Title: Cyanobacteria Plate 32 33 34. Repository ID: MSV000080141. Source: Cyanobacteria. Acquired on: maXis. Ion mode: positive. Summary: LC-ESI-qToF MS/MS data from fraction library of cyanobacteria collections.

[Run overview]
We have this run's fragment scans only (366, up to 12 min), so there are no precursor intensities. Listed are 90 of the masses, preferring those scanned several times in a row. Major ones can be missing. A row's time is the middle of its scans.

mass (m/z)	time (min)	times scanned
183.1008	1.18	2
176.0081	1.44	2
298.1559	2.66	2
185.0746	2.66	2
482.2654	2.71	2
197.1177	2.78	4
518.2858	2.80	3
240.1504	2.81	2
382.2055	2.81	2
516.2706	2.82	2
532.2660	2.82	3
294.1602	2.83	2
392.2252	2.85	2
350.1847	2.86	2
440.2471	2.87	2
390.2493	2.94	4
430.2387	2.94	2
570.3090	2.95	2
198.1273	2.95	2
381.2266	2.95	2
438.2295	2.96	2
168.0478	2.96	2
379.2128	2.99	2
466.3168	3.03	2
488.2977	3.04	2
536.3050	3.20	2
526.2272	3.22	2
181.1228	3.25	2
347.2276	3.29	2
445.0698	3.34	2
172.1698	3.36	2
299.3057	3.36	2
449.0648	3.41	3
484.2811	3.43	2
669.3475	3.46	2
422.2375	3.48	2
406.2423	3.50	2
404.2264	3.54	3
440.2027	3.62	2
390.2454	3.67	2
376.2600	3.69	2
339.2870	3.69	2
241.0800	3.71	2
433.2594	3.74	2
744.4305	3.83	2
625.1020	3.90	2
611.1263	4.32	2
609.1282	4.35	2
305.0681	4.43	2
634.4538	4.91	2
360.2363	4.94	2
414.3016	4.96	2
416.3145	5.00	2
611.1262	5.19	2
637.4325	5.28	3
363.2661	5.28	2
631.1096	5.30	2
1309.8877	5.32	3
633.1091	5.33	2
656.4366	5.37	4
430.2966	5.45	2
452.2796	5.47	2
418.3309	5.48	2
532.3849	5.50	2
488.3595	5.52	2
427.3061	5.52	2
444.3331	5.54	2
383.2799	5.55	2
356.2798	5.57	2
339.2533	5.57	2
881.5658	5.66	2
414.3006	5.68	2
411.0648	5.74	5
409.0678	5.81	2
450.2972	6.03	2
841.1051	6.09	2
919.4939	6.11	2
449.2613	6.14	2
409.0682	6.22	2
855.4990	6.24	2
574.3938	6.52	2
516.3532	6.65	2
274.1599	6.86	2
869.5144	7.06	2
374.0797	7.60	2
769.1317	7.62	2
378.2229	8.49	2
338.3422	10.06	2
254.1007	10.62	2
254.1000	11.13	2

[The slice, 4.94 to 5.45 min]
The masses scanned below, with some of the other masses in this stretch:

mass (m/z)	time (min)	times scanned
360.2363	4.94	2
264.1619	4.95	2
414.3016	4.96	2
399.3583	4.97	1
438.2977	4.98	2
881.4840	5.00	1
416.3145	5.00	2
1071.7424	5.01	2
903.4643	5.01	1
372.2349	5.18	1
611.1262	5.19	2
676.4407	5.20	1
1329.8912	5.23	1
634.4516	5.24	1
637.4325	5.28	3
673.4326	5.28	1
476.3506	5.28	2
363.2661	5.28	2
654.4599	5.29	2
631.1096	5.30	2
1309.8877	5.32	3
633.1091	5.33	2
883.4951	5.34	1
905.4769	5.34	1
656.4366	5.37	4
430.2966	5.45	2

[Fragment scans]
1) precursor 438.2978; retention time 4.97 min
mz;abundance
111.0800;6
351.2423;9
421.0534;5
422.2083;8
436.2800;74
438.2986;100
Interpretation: Candidate ion formulas, none certain: C21H45NO6P+, score 0.22.

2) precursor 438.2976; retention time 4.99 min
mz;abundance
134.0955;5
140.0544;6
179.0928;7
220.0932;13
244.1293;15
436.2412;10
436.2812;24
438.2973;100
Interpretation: Candidate ion formulas, none certain: C21H45NO6P+, score 0.20; C23H40N3O5+, score 0.13.

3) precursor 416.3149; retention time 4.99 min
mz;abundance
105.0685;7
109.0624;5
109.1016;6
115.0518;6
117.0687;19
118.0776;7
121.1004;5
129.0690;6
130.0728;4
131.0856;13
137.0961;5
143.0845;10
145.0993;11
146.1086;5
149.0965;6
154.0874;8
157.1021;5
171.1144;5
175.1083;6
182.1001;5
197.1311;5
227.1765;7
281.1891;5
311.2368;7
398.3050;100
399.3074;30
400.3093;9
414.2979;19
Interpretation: Losses from the precursor: H2O to 398.3050. Small ions: 157.1021 C12H13+, 149.0965 C10H13O+, 131.0856 C10H11+, 109.1016 C8H13+.

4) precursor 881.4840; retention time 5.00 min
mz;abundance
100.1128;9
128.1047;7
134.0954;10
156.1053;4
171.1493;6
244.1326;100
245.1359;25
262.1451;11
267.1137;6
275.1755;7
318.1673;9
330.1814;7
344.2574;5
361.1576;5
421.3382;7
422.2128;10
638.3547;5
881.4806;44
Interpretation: [M+H]+ of C46H68N6O9S; a weak lead is Carriebowmide, CCCC1NC(=O)C(C)NC(=O)C(CC(C)C)N(C)C(=O)C(Cc2ccccc2)NC(=O)C(CC[S+](C)[O-])NC(=O)C(Cc2ccccc2)N(C)C(=O)C(C(C)C)OC(=O)C1C or something close to it. Estimated probability 0.51. Likely class: Peptidomimetics.
Assigned peaks: 881.4806 C46H69N6O9S+ (precursor); 344.2574 C22H34NO2+; 275.1755 C16H23N2O2+; 262.1451 C15H20NO3+; 244.1326 C15H18NO2+; 171.1493 C9H19N2O+; 134.0954 C9H12N+; 100.1128 C6H14N+
Structure candidates for C46H68N6O9S [M+H]+, most likely first: Carriebowmide, CCCC1NC(=O)C(C)NC(=O)C(CC(C)C)N(C)C(=O)C(Cc2ccccc2)NC(=O)C(CC[S+](C)[O-])NC(=O)C(Cc2ccccc2)N(C)C(=O)C(C(C)C)OC(=O)C1C: 41%; something else: 59%

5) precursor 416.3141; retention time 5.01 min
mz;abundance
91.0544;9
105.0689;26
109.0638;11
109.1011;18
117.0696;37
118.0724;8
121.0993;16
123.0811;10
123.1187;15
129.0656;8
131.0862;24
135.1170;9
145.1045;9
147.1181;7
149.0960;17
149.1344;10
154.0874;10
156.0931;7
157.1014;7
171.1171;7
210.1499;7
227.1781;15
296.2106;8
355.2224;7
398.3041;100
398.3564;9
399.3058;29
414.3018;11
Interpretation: Losses from the precursor: H2O to 398.3041. Candidate ion formulas, none certain: C26H42NO3+, score 0.85. If C26H42NO3+: assigned ions: 398.3041 C26H40NO2+, 227.1781 C17H23+, 210.1499 C12H20NO2+, 171.1171 C13H15+, 157.1014 C12H13+, 149.0960 C10H13O+, 135.1170 C10H15+, 131.0862 C10H11+, 123.0811 C8H11O+, 117.0696 C9H9+, 109.1011 C8H13+, 109.0638 C7H9O+, 105.0689 C8H9+, 91.0544 C7H7+.

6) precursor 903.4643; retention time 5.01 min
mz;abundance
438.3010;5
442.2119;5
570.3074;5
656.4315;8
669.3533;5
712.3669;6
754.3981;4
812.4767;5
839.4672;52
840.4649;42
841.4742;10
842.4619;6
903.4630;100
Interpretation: Elutes with scan 4, and together they fit one molecule, C46H68N6O9S, as [M+H]+ there and [M+Na]+ here. So this ion is probably C46H68N6NaO9S+.
Structure candidates for C46H68N6O9S [M+Na]+, most likely first: Carriebowmide, CCCC1NC(=O)C(C)NC(=O)C(CC(C)C)N(C)C(=O)C(Cc2ccccc2)NC(=O)C(CC[S+](C)[O-])NC(=O)C(Cc2ccccc2)N(C)C(=O)C(C(C)C)OC(=O)C1C: 37%; something else: 63%

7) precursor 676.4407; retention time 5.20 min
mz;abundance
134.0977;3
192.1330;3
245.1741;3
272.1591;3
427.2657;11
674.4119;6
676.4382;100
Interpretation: [M+Na]+ of C37H59N5O5; a weak lead is dragonamide A, C#CCCCCC(C)C(=O)N(C)C(C(=O)N(C)C(C(=O)N(C)C(C(=O)N(C)C(Cc1ccccc1)C(N)=O)C(C)C)C(C)C)C(C)C or something close to it. Estimated probability 0.69. Likely class: Carboxylic acids and derivatives. Another ion of the same compound would help confirm this.
Assigned peaks: 676.4382 C37H59N5NaO5+ (precursor); 427.2657 C22H36N4NaO3+; 192.1330 C7H18N3O3+

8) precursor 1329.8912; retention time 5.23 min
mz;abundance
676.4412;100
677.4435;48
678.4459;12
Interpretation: Elutes with scan 7, and together they fit one molecule, C37H59N5O5, as [M+Na]+ there and [2M+Na]+ here. The ion is then C74H118N10NaO10+.

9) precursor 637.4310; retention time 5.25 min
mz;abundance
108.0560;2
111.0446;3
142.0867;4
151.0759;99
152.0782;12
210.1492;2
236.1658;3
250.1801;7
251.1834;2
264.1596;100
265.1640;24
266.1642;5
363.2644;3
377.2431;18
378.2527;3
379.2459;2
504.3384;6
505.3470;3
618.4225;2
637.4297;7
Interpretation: Ion formula probably C37H57N4O5+. Another ion of the same compound would help confirm this. Estimated probability 0.86.
Assigned peaks: 637.4297 C37H57N4O5+ (precursor); 504.3384 C35H42N3+; 377.2431 C21H33N2O4+; 264.1596 C15H22NO3+; 250.1801 C15H24NO2+; 151.0759 C9H11O2+; 142.0867 C7H12NO2+

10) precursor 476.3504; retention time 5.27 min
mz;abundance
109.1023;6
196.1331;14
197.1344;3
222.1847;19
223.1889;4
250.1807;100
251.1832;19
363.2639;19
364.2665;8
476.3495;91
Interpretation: C27H46N3O4+; most likely C27H45N3O4 as [M+H]+. No structure assigned. Estimated probability 0.89.
Assigned peaks: 476.3495 C27H46N3O4+ (precursor); 363.2639 C21H35N2O3+; 250.1807 C15H24NO2+; 222.1847 C14H24NO+; 196.1331 C11H18NO2+
Structure candidates for C27H45N3O4 [M+H]+, most likely first: C#CCCCCC(C)C(=O)N(C)C(C(=O)N(C)C(C(=O)N1CCCC1C(C)=O)C(C)C)C(C)C (in silico): 21%; something else: 79%

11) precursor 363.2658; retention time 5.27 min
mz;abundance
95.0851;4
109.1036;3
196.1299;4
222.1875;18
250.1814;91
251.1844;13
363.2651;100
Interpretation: Candidate ion formulas, none certain: C21H35N2O3+, score 0.12.

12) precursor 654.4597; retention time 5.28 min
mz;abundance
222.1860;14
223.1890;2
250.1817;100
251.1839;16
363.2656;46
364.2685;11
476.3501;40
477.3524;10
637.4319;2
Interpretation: [M+H]+ of C37H59N5O5; probably dragonamide A, C#CCCCCC(C)C(=O)N(C)C(C(=O)N(C)C(C(=O)N(C)C(C(=O)N(C)C(Cc1ccccc1)C(N)=O)C(C)C)C(C)C)C(C)C or a near isomer. Estimated probability 0.74. Likely class: Carboxylic acids and derivatives.
Assigned peaks: 250.1817 C15H24NO2+; 222.1860 C14H24NO+

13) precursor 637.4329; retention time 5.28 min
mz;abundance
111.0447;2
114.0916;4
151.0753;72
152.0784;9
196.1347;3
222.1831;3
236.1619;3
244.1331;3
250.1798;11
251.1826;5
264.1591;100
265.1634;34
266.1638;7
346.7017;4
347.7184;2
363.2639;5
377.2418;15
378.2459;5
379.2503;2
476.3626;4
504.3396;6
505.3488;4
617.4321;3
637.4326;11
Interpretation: Comes out with scan 12, and together they fit one molecule, C37H59N5O5, as [M+H]+ there and [M+H-NH3]+ here. The ion is then C37H57N4O5+.
Assigned peaks: 637.4326 C37H57N4O5+ (precursor); 377.2418 C21H33N2O4+; 363.2639 C21H35N2O3+; 264.1591 C15H22NO3+; 250.1798 C15H24NO2+; 151.0753 C9H11O2+

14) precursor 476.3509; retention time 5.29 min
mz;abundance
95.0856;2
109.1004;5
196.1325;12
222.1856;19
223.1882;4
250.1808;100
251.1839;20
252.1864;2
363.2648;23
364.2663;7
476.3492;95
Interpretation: C27H46N3O4+; most likely C27H45N3O4 as [M+H]+. No structure assigned. Estimated probability 0.89.
Assigned peaks: 476.3492 C27H46N3O4+ (precursor); 363.2648 C21H35N2O3+; 250.1808 C15H24NO2+; 222.1856 C14H24NO+; 196.1325 C11H18NO2+; 109.1004 C8H13+
Structure candidates for C27H45N3O4 [M+H]+, most likely first: C#CCCCCC(C)C(=O)N(C)C(C(=O)N(C)C(C(=O)N1CCCC1C(C)=O)C(C)C)C(C)C (in silico): 21%; something else: 79%

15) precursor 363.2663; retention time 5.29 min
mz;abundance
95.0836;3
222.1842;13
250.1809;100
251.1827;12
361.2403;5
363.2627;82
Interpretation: Candidate ion formulas, none certain: C21H35N2O3+, score 0.13.

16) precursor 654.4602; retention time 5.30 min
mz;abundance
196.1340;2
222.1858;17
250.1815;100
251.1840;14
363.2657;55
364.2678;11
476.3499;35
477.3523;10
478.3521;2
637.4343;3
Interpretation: [M+H]+ of C37H59N5O5; probably dragonamide A, C#CCCCCC(C)C(=O)N(C)C(C(=O)N(C)C(C(=O)N(C)C(C(=O)N(C)C(Cc1ccccc1)C(N)=O)C(C)C)C(C)C)C(C)C or a near isomer. Estimated probability 0.74. Likely class: Carboxylic acids and derivatives.
Assigned peaks: 250.1815 C15H24NO2+; 222.1858 C14H24NO+

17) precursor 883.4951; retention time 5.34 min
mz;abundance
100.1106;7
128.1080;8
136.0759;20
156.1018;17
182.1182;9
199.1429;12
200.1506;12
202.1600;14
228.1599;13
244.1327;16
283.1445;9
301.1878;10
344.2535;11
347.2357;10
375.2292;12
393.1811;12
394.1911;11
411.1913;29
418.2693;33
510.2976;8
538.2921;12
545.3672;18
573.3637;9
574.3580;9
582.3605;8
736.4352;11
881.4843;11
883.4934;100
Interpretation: Small ions: 128.1080 C7H14NO+.

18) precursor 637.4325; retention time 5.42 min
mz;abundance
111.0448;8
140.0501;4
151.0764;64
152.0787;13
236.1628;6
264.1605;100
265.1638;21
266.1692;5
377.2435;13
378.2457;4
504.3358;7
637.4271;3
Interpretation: Comes out with scan 12, and the two masses fit one molecule, C37H59N5O5, as [M+H]+ there and [M+H-NH3]+ here. Going by this scan only: Small ions: 151.0764 C9H11O2+, 111.0448 C6H7O2+.

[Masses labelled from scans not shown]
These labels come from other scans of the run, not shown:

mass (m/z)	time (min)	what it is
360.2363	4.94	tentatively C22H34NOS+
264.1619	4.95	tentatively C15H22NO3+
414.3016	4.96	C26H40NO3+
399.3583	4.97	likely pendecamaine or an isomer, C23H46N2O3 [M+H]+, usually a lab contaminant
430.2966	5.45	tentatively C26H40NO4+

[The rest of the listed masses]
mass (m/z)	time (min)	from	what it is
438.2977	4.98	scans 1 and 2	unknown
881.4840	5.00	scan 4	tentatively Carriebowmide or an isomer, C46H68N6O9S [M+H]+
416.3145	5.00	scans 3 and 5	unknown
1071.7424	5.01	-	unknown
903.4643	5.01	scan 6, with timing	probably [M+Na]+ of the molecule that gives 881.4840 (tentatively Carriebowmide or an isomer)
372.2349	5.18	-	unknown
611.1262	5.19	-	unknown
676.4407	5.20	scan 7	tentatively dragonamide A or an isomer, C37H59N5O5 [M+Na]+
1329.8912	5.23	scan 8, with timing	probably [2M+Na]+ of the molecule that gives 654.4599 (likely dragonamide A or an isomer)
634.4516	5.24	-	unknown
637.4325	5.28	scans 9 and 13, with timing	probably [M+H-NH3]+ of the molecule that gives 654.4599 (likely dragonamide A or an isomer)
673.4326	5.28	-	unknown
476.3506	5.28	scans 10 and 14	probably C27H45N3O4 [M+H]+
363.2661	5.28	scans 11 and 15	unknown
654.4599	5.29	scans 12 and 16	likely dragonamide A or an isomer, C37H59N5O5 [M+H]+
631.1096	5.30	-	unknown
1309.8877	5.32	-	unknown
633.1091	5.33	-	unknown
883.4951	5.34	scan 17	unknown
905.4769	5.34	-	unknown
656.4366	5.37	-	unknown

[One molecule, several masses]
- At 5.00 min, 2 masses probably come from one molecule, tentatively Carriebowmide or an isomer (C46H68N6O9S): 881.4840 [M+H]+ and 903.4643 [M+Na]+.
- At 5.29 min, 3 masses probably come from one molecule, likely dragonamide A or an isomer (C37H59N5O5): 654.4599 [M+H]+, 1329.8912 [2M+Na]+ and 637.4325 [M+H-NH3]+.